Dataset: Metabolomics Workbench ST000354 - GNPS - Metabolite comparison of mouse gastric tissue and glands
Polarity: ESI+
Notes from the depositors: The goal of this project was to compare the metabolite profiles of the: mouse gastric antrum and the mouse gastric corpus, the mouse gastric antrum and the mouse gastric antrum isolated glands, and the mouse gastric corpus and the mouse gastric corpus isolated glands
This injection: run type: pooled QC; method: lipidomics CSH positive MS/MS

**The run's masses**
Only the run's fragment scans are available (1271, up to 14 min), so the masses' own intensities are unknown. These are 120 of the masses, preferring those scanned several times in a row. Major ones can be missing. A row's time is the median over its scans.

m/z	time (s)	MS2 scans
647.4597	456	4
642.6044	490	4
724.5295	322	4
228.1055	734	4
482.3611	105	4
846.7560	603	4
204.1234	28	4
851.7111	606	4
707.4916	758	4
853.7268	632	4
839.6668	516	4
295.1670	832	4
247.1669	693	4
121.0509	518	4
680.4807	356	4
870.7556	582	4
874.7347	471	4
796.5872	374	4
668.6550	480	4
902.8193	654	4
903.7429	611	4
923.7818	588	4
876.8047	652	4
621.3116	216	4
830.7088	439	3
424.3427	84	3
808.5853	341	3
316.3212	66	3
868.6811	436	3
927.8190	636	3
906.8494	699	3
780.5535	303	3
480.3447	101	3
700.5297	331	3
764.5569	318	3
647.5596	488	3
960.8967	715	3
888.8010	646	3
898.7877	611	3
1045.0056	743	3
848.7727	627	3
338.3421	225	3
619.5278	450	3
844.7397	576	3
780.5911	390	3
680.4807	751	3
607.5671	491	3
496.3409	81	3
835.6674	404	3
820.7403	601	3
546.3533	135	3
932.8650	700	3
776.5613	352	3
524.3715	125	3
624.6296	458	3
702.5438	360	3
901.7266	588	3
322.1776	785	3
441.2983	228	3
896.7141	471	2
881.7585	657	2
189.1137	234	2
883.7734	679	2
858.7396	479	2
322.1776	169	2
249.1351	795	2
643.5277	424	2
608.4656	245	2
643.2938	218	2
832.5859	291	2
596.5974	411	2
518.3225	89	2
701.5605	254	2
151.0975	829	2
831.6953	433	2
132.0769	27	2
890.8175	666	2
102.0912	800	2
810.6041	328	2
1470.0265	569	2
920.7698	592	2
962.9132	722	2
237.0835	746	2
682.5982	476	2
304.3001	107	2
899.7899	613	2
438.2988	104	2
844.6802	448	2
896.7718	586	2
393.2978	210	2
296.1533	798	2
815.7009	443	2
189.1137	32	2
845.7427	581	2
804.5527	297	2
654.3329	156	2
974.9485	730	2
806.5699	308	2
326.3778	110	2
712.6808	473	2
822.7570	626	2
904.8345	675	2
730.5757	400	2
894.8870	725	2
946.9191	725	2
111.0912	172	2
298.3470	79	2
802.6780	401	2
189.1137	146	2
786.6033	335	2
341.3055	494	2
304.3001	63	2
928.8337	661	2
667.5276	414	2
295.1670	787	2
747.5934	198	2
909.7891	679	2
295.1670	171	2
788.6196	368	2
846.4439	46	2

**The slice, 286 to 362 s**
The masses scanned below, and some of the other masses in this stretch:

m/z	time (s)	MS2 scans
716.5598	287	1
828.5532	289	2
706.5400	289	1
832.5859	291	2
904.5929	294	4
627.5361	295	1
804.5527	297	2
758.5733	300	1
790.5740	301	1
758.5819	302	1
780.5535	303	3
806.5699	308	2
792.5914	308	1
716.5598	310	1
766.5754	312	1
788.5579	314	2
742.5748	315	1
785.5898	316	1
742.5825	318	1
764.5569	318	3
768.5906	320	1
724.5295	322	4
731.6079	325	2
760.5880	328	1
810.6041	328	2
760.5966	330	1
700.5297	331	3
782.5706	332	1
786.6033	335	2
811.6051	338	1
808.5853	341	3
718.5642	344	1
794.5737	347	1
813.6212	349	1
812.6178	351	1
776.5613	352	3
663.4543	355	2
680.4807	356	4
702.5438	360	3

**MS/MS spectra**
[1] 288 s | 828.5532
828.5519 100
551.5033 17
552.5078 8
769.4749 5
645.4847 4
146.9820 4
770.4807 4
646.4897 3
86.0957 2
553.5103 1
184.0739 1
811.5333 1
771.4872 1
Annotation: Tentative composition C46H80NNaO8P+.
Annotated peaks: 828.5519 = C46H80NNaO8P+ (precursor); 769.4749 = C43H71NaO8P+; 551.5033 = C35H67O4+; 146.9820 = C2H5NaO4P+; 86.0957 = C5H12N+

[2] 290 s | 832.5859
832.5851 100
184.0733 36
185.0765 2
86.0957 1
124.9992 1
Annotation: C48H83NO8P+; most likely C48H82NO8P as [M+H]+. No structure assigned.
Annotated peaks: 832.5851 = C48H83NO8P+ (precursor); 184.0733 = C5H15NO4P+

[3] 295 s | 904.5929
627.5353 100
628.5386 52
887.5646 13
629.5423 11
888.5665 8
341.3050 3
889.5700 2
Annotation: [M+NH4]+ of PI 38:4, C47H83O13P (rule-based lipid annotation). Only the total of carbons and double bonds is known.
Annotated peaks: 887.5646 = C47H84O13P+; 627.5353 = C41H71O4+

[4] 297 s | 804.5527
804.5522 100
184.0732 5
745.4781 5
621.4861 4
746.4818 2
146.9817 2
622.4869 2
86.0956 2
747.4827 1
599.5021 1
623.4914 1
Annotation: Ion formula C44H80NNaO8P+; adduct and structure open.
Annotated peaks: 804.5522 = C44H80NNaO8P+ (precursor); 745.4781 = C41H71NaO8P+; 146.9817 = C2H5NaO4P+; 86.0956 = C5H12N+

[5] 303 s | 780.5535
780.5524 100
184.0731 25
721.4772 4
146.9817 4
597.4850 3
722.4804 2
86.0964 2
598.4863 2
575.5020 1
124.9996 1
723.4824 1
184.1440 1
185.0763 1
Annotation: Tentative composition C42H80NNaO8P+.
Annotated peaks: 780.5524 = C42H80NNaO8P+ (precursor); 721.4772 = C39H71NaO8P+; 146.9817 = C2H5NaO4P+; 86.0964 = C5H12N+

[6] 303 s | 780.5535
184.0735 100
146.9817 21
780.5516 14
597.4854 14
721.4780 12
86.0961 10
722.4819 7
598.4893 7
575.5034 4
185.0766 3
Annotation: Tentative composition C42H80NNaO8P+.
Annotated peaks: 780.5516 = C42H80NNaO8P+ (precursor); 721.4780 = C39H71NaO8P+; 146.9817 = C2H5NaO4P+; 86.0961 = C5H12N+

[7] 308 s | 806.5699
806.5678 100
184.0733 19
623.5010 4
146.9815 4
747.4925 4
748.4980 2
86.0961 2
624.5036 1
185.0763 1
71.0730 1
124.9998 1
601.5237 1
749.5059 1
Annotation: C46H81NO8P+; most likely C46H80NO8P as [M+H]+. No structure assigned.
Annotated peaks: 806.5678 = C46H81NO8P+ (precursor); 747.4925 = C43H72O8P+; 184.0733 = C5H15NO4P+; 86.0961 = C5H12N+

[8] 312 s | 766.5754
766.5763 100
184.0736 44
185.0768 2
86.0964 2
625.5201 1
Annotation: [M+H]+ of PC O-36:5, C44H80NO7P (rule-based lipid annotation).
Annotated peaks: 766.5763 = C44H81NO7P+ (precursor); 184.0736 = C5H15NO4P+

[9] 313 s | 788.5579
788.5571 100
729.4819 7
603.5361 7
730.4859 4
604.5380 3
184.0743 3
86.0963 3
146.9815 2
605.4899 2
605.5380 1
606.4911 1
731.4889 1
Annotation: Appears at about the same time as scan 8, and together they fit one molecule, C44H80NO7P, as [M+H]+ there and [M+Na]+ here. The ion is then C44H80NNaO7P+.
Annotated peaks: 788.5571 = C44H80NNaO7P+ (precursor); 729.4819 = C41H71NaO7P+; 146.9815 = C2H5NaO4P+; 86.0963 = C5H12N+

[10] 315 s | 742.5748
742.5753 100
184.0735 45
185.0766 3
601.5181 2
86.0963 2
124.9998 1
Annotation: Lipid: PC O-34:3 (C42H80NO7P, [M+H]+).
Annotated peaks: 742.5753 = C42H81NO7P+ (precursor); 184.0735 = C5H15NO4P+

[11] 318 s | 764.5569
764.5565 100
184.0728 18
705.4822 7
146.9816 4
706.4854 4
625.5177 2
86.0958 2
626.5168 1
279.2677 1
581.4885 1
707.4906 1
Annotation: Comes out with scan 10, and the two masses fit one molecule, C42H80NO7P, as [M+H]+ there and [M+Na]+ here. That would make the ion C42H80NNaO7P+.
Annotated peaks: 764.5565 = C42H80NNaO7P+ (precursor); 705.4822 = C39H71NaO7P+; 279.2677 = C19H35O+; 146.9816 = C2H5NaO4P+; 86.0958 = C5H12N+

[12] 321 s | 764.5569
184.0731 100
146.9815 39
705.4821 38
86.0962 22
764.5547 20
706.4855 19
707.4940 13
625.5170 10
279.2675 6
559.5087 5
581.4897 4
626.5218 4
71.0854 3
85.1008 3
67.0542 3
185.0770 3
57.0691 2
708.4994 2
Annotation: Comes out with scan 10, and the two masses fit one molecule, C42H80NO7P, as [M+H]+ there and [M+Na]+ here. So this ion is probably C42H80NNaO7P+.
Annotated peaks: 764.5547 = C42H80NNaO7P+ (precursor); 705.4821 = C39H71NaO7P+; 559.5087 = C37H67O3+; 279.2675 = C19H35O+; 146.9815 = C2H5NaO4P+; 86.0962 = C5H12N+

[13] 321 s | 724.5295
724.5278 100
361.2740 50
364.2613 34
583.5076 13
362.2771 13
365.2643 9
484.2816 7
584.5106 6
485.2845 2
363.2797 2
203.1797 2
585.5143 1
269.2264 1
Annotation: A weak lead: PE O-36:5, C41H74NO7P, [M+H]+.
Annotated peaks: 724.5278 = C41H75NO7P+ (precursor); 583.5076 = C39H67O3+; 484.2816 = C25H43NO6P+; 361.2740 = C23H37O3+

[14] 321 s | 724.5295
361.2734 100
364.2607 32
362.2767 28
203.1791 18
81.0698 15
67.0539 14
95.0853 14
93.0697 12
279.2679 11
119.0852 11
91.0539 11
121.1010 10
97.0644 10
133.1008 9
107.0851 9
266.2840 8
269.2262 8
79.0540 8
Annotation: Ion formula C41H75NO7P+; adduct and structure open.
Annotated peaks: 364.2607 = C18H39NO4P+; 361.2734 = C23H37O3+; 279.2679 = C19H35O+; 269.2262 = C20H29+; 266.2840 = C18H36N+; 203.1791 = C15H23+; 133.1008 = C10H13+; 121.1010 = C9H13+; 119.0852 = C9H11+; 107.0851 = C8H11+; 97.0644 = C6H9O+; 95.0853 = C7H11+; 93.0697 = C7H9+; 91.0539 = C7H7+; 81.0698 = C6H9+; 79.0540 = C6H7+; 67.0539 = C5H7+

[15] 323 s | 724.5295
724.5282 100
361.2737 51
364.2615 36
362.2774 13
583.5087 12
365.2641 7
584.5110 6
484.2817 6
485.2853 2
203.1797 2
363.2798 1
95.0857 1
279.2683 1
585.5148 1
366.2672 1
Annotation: A weak lead: PE O-36:5, C41H74NO7P, [M+H]+.
Annotated peaks: 724.5282 = C41H75NO7P+ (precursor); 583.5087 = C39H67O3+; 484.2817 = C25H43NO6P+; 361.2737 = C23H37O3+

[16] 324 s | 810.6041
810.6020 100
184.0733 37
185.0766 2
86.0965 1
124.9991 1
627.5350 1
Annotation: Fragments are those of a phosphatidylcholine. Mass fits PC 38:4, C46H84NO8P, as [M+H]+. Only the total of carbons and double bonds is known.
Annotated peaks: 810.6020 = C46H85NO8P+ (precursor); 184.0733 = C5H15NO4P+

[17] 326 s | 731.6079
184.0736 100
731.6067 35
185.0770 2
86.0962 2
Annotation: Ion formula C41H84N2O6P+; adduct and structure open.
Annotated peaks: 731.6067 = C41H84N2O6P+ (precursor); 184.0736 = C5H15NO4P+

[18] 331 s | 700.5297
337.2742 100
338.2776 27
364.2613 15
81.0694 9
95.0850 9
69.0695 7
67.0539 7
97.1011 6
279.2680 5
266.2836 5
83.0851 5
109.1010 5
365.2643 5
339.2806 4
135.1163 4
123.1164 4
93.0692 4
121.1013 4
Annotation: Tentative composition C39H75NO7P+. The call may need more than this one scan.
Annotated peaks: 337.2742 = C21H37O3+; 279.2680 = C19H35O+; 266.2836 = C18H36N+; 135.1163 = C10H15+; 123.1164 = C9H15+; 109.1010 = C8H13+; 97.1011 = C7H13+; 95.0850 = C7H11+; 93.0692 = C7H9+; 83.0851 = C6H11+; 81.0694 = C6H9+; 69.0695 = C5H9+; 67.0539 = C5H7+

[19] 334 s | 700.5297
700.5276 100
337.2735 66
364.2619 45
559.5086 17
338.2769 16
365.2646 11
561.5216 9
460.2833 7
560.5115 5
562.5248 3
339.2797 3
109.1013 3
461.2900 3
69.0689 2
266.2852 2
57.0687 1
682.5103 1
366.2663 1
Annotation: A weak lead: PE O-34:3, C39H74NO7P, [M+H]+.
Annotated peaks: 700.5276 = C39H75NO7P+ (precursor); 561.5216 = C37H69O3+; 559.5086 = C37H67O3+; 337.2735 = C21H37O3+; 109.1013 = C8H13+

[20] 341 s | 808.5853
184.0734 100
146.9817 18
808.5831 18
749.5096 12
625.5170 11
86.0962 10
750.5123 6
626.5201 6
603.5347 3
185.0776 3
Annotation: Tentative composition C44H84NNaO8P+. Another ion of the same compound would help confirm this.
Annotated peaks: 808.5831 = C44H84NNaO8P+ (precursor); 749.5096 = C41H75NaO8P+; 146.9817 = C2H5NaO4P+; 86.0962 = C5H12N+

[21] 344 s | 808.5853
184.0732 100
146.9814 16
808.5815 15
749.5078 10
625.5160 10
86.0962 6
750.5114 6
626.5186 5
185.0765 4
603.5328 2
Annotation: Tentative composition C44H84NNaO8P+. Another ion of the same compound would help confirm this.
Annotated peaks: 808.5815 = C44H84NNaO8P+ (precursor); 749.5078 = C41H75NaO8P+; 146.9814 = C2H5NaO4P+; 86.0962 = C5H12N+

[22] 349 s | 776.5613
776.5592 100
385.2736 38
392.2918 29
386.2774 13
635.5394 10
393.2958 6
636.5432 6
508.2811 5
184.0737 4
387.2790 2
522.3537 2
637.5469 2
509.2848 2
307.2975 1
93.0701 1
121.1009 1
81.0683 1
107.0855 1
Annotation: Ion formula C45H79NO7P+; adduct and structure open.
Annotated peaks: 776.5592 = C45H79NO7P+ (precursor); 635.5394 = C43H71O3+; 522.3537 = C26H53NO7P+; 508.2811 = C27H43NO6P+; 392.2918 = C20H43NO4P+; 385.2736 = C25H37O3+; 184.0737 = C5H15NO4P+

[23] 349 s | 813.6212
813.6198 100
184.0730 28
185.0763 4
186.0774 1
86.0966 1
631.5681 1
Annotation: Likely the lipid PC 38:3 (C46H86NO8P, [M+H]+). The selected precursor is its M+1 isotope peak.

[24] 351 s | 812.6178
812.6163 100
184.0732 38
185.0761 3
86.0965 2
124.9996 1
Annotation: Lipid PC 38:3 (C46H86NO8P, [M+H]+); chains and positions are not fixed.
Annotated peaks: 812.6163 = C46H87NO8P+ (precursor); 184.0732 = C5H15NO4P+; 86.0965 = C5H12N+

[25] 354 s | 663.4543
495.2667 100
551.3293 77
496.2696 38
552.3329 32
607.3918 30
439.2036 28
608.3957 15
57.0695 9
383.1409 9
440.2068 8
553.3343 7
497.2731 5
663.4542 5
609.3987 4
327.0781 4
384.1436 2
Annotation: Level 2: Tris(2,4-di-tert-butylphenyl)phosphate | C42H63O4P | [M+H]+ | CC(C)(C)c1ccc(OP(=O)(Oc2ccc(C(C)(C)C)cc2C(C)(C)C)Oc2ccc(C(C)(C)C)cc2C(C)(C)C)c(C(C)(C)C)c1.
Annotated peaks: 663.4542 = C42H64O4P+ (precursor); 607.3918 = C38H56O4P+; 551.3293 = C34H48O4P+; 495.2667 = C30H40O4P+; 439.2036 = C26H32O4P+; 383.1409 = C22H24O4P+; 327.0781 = C18H16O4P+

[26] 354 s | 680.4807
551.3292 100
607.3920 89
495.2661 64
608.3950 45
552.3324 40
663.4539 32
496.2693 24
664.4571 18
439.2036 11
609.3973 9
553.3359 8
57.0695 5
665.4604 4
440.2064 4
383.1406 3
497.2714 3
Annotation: Likely Tris(2,4-di-tert-butylphenyl)phosphate, CC(C)(C)c1ccc(OP(=O)(Oc2ccc(C(C)(C)C)cc2C(C)(C)C)Oc2ccc(C(C)(C)C)cc2C(C)(C)C)c(C(C)(C)C)c1 or a close isomer (C42H63O4P, [M+NH4]+).
Annotated peaks: 663.4539 = C42H64O4P+; 607.3920 = C38H56O4P+; 551.3292 = C34H48O4P+; 495.2661 = C30H40O4P+; 439.2036 = C26H32O4P+; 57.0695 = C4H9+
Candidates for C42H63O4P [M+NH4]+, with the chance of each: Tris(2,4-di-tert-butylphenyl)phosphate, CC(C)(C)c1ccc(OP(=O)(Oc2ccc(C(C)(C)C)cc2C(C)(C)C)Oc2ccc(C(C)(C)C)cc2C(C)(C)C)c(C(C)(C)C)c1 (40%); none of these (60%)

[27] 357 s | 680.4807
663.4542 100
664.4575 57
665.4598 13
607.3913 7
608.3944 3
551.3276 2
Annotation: Likely Tris(2,4-di-tert-butylphenyl)phosphate, CC(C)(C)c1ccc(OP(=O)(Oc2ccc(C(C)(C)C)cc2C(C)(C)C)Oc2ccc(C(C)(C)C)cc2C(C)(C)C)c(C(C)(C)C)c1 (C42H63O4P, [M+NH4]+). Class: Organic phosphoric acids and derivatives. A better scan would help confirm this.
Annotated peaks: 664.4575 = C42H65O4P+•; 663.4542 = C42H64O4P+; 607.3913 = C38H56O4P+
Candidates for C42H63O4P [M+NH4]+, with the chance of each: Tris(2,4-di-tert-butylphenyl)phosphate, CC(C)(C)c1ccc(OP(=O)(Oc2ccc(C(C)(C)C)cc2C(C)(C)C)Oc2ccc(C(C)(C)C)cc2C(C)(C)C)c(C(C)(C)C)c1 (75%); none of these (25%)

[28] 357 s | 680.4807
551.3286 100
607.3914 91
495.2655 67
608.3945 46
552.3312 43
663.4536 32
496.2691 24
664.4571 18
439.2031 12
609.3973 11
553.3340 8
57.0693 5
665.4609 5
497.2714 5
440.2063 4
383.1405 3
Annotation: Likely Tris(2,4-di-tert-butylphenyl)phosphate, CC(C)(C)c1ccc(OP(=O)(Oc2ccc(C(C)(C)C)cc2C(C)(C)C)Oc2ccc(C(C)(C)C)cc2C(C)(C)C)c(C(C)(C)C)c1 or a close isomer (C42H63O4P, [M+NH4]+).
Annotated peaks: 663.4536 = C42H64O4P+; 607.3914 = C38H56O4P+; 551.3286 = C34H48O4P+; 495.2655 = C30H40O4P+; 439.2031 = C26H32O4P+; 57.0693 = C4H9+
Candidates for C42H63O4P [M+NH4]+, with the chance of each: Tris(2,4-di-tert-butylphenyl)phosphate, CC(C)(C)c1ccc(OP(=O)(Oc2ccc(C(C)(C)C)cc2C(C)(C)C)Oc2ccc(C(C)(C)C)cc2C(C)(C)C)c(C(C)(C)C)c1 (40%); none of these (60%)

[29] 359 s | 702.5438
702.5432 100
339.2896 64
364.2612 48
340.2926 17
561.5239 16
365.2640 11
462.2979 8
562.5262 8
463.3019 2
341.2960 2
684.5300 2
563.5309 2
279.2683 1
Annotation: C39H77NO7P+; most likely C39H76NO7P as [M+H]+. No structure assigned. A better scan would help confirm this.
Annotated peaks: 702.5432 = C39H77NO7P+ (precursor); 561.5239 = C37H69O3+; 462.2979 = C23H45NO6P+; 364.2612 = C18H39NO4P+; 339.2896 = C21H39O3+

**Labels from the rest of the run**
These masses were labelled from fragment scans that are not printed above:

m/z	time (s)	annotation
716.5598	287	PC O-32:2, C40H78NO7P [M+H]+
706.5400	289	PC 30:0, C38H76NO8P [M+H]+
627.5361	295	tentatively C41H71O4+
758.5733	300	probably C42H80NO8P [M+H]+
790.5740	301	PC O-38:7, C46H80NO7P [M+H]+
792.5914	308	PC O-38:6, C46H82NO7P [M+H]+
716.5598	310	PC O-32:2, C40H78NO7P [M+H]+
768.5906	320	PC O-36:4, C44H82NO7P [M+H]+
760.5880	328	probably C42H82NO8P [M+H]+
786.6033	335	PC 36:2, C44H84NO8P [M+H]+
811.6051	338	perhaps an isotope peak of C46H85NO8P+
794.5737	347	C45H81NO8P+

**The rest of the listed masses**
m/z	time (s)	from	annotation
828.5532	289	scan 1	tentatively C46H80NNaO8P+
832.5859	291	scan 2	probably C48H82NO8P [M+H]+
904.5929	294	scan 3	PI 38:4, C47H83O13P [M+NH4]+
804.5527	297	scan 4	C44H80NNaO8P+
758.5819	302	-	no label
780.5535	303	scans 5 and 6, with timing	probably [M+Na]+ of the molecule that gives 758.5733 (C42H80NO8P)
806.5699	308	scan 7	probably C46H80NO8P [M+H]+
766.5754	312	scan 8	PC O-36:5, C44H80NO7P [M+H]+
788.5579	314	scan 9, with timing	probably [M+Na]+ of the molecule that gives 766.5754 (PC O-36:5)
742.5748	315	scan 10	PC O-34:3, C42H80NO7P [M+H]+
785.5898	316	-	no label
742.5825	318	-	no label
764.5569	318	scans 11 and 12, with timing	probably [M+Na]+ of the molecule that gives 742.5748 (PC O-34:3)
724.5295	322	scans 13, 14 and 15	tentatively PE O-36:5, C41H74NO7P [M+H]+
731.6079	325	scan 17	C41H84N2O6P+
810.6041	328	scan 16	PC 38:4, C46H84NO8P [M+H]+
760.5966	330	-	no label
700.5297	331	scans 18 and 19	tentatively PE O-34:3, C39H74NO7P [M+H]+
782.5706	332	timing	probably [M+Na]+ of the molecule that gives 760.5880 (C42H82NO8P)
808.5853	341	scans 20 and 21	tentatively C44H84NNaO8P+
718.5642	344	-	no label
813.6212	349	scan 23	perhaps an isotope peak of C46H87NO8P+
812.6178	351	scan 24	PC 38:3, C46H86NO8P [M+H]+
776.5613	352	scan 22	C45H79NO7P+
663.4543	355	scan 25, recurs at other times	putatively Tris(2,4-di-tert-butylphenyl)phosphate, C42H63O4P [M+H]+, usually a lab contaminant (perhaps background, or a peak's tail)
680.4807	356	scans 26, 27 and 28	likely Tris(2,4-di-tert-butylphenyl)phosphate or an isomer, C42H63O4P [M+NH4]+, usually a lab contaminant
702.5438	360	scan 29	probably C39H76NO7P [M+H]+

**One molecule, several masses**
- At 300 s, 2 masses probably come from one molecule, C42H80NO8P: 758.5733 [M+H]+ and 780.5535 [M+Na]+.
- At 312 s, 2 masses probably come from one molecule, PC O-36:5 (C44H80NO7P): 766.5754 [M+H]+ and 788.5579 [M+Na]+.
- At 315 s, 2 masses probably come from one molecule, PC O-34:3 (C42H80NO7P): 742.5748 [M+H]+ and 764.5569 [M+Na]+.
- At 328 s, 2 masses probably come from one molecule, C42H82NO8P: 760.5880 [M+H]+ and 782.5706 [M+Na]+.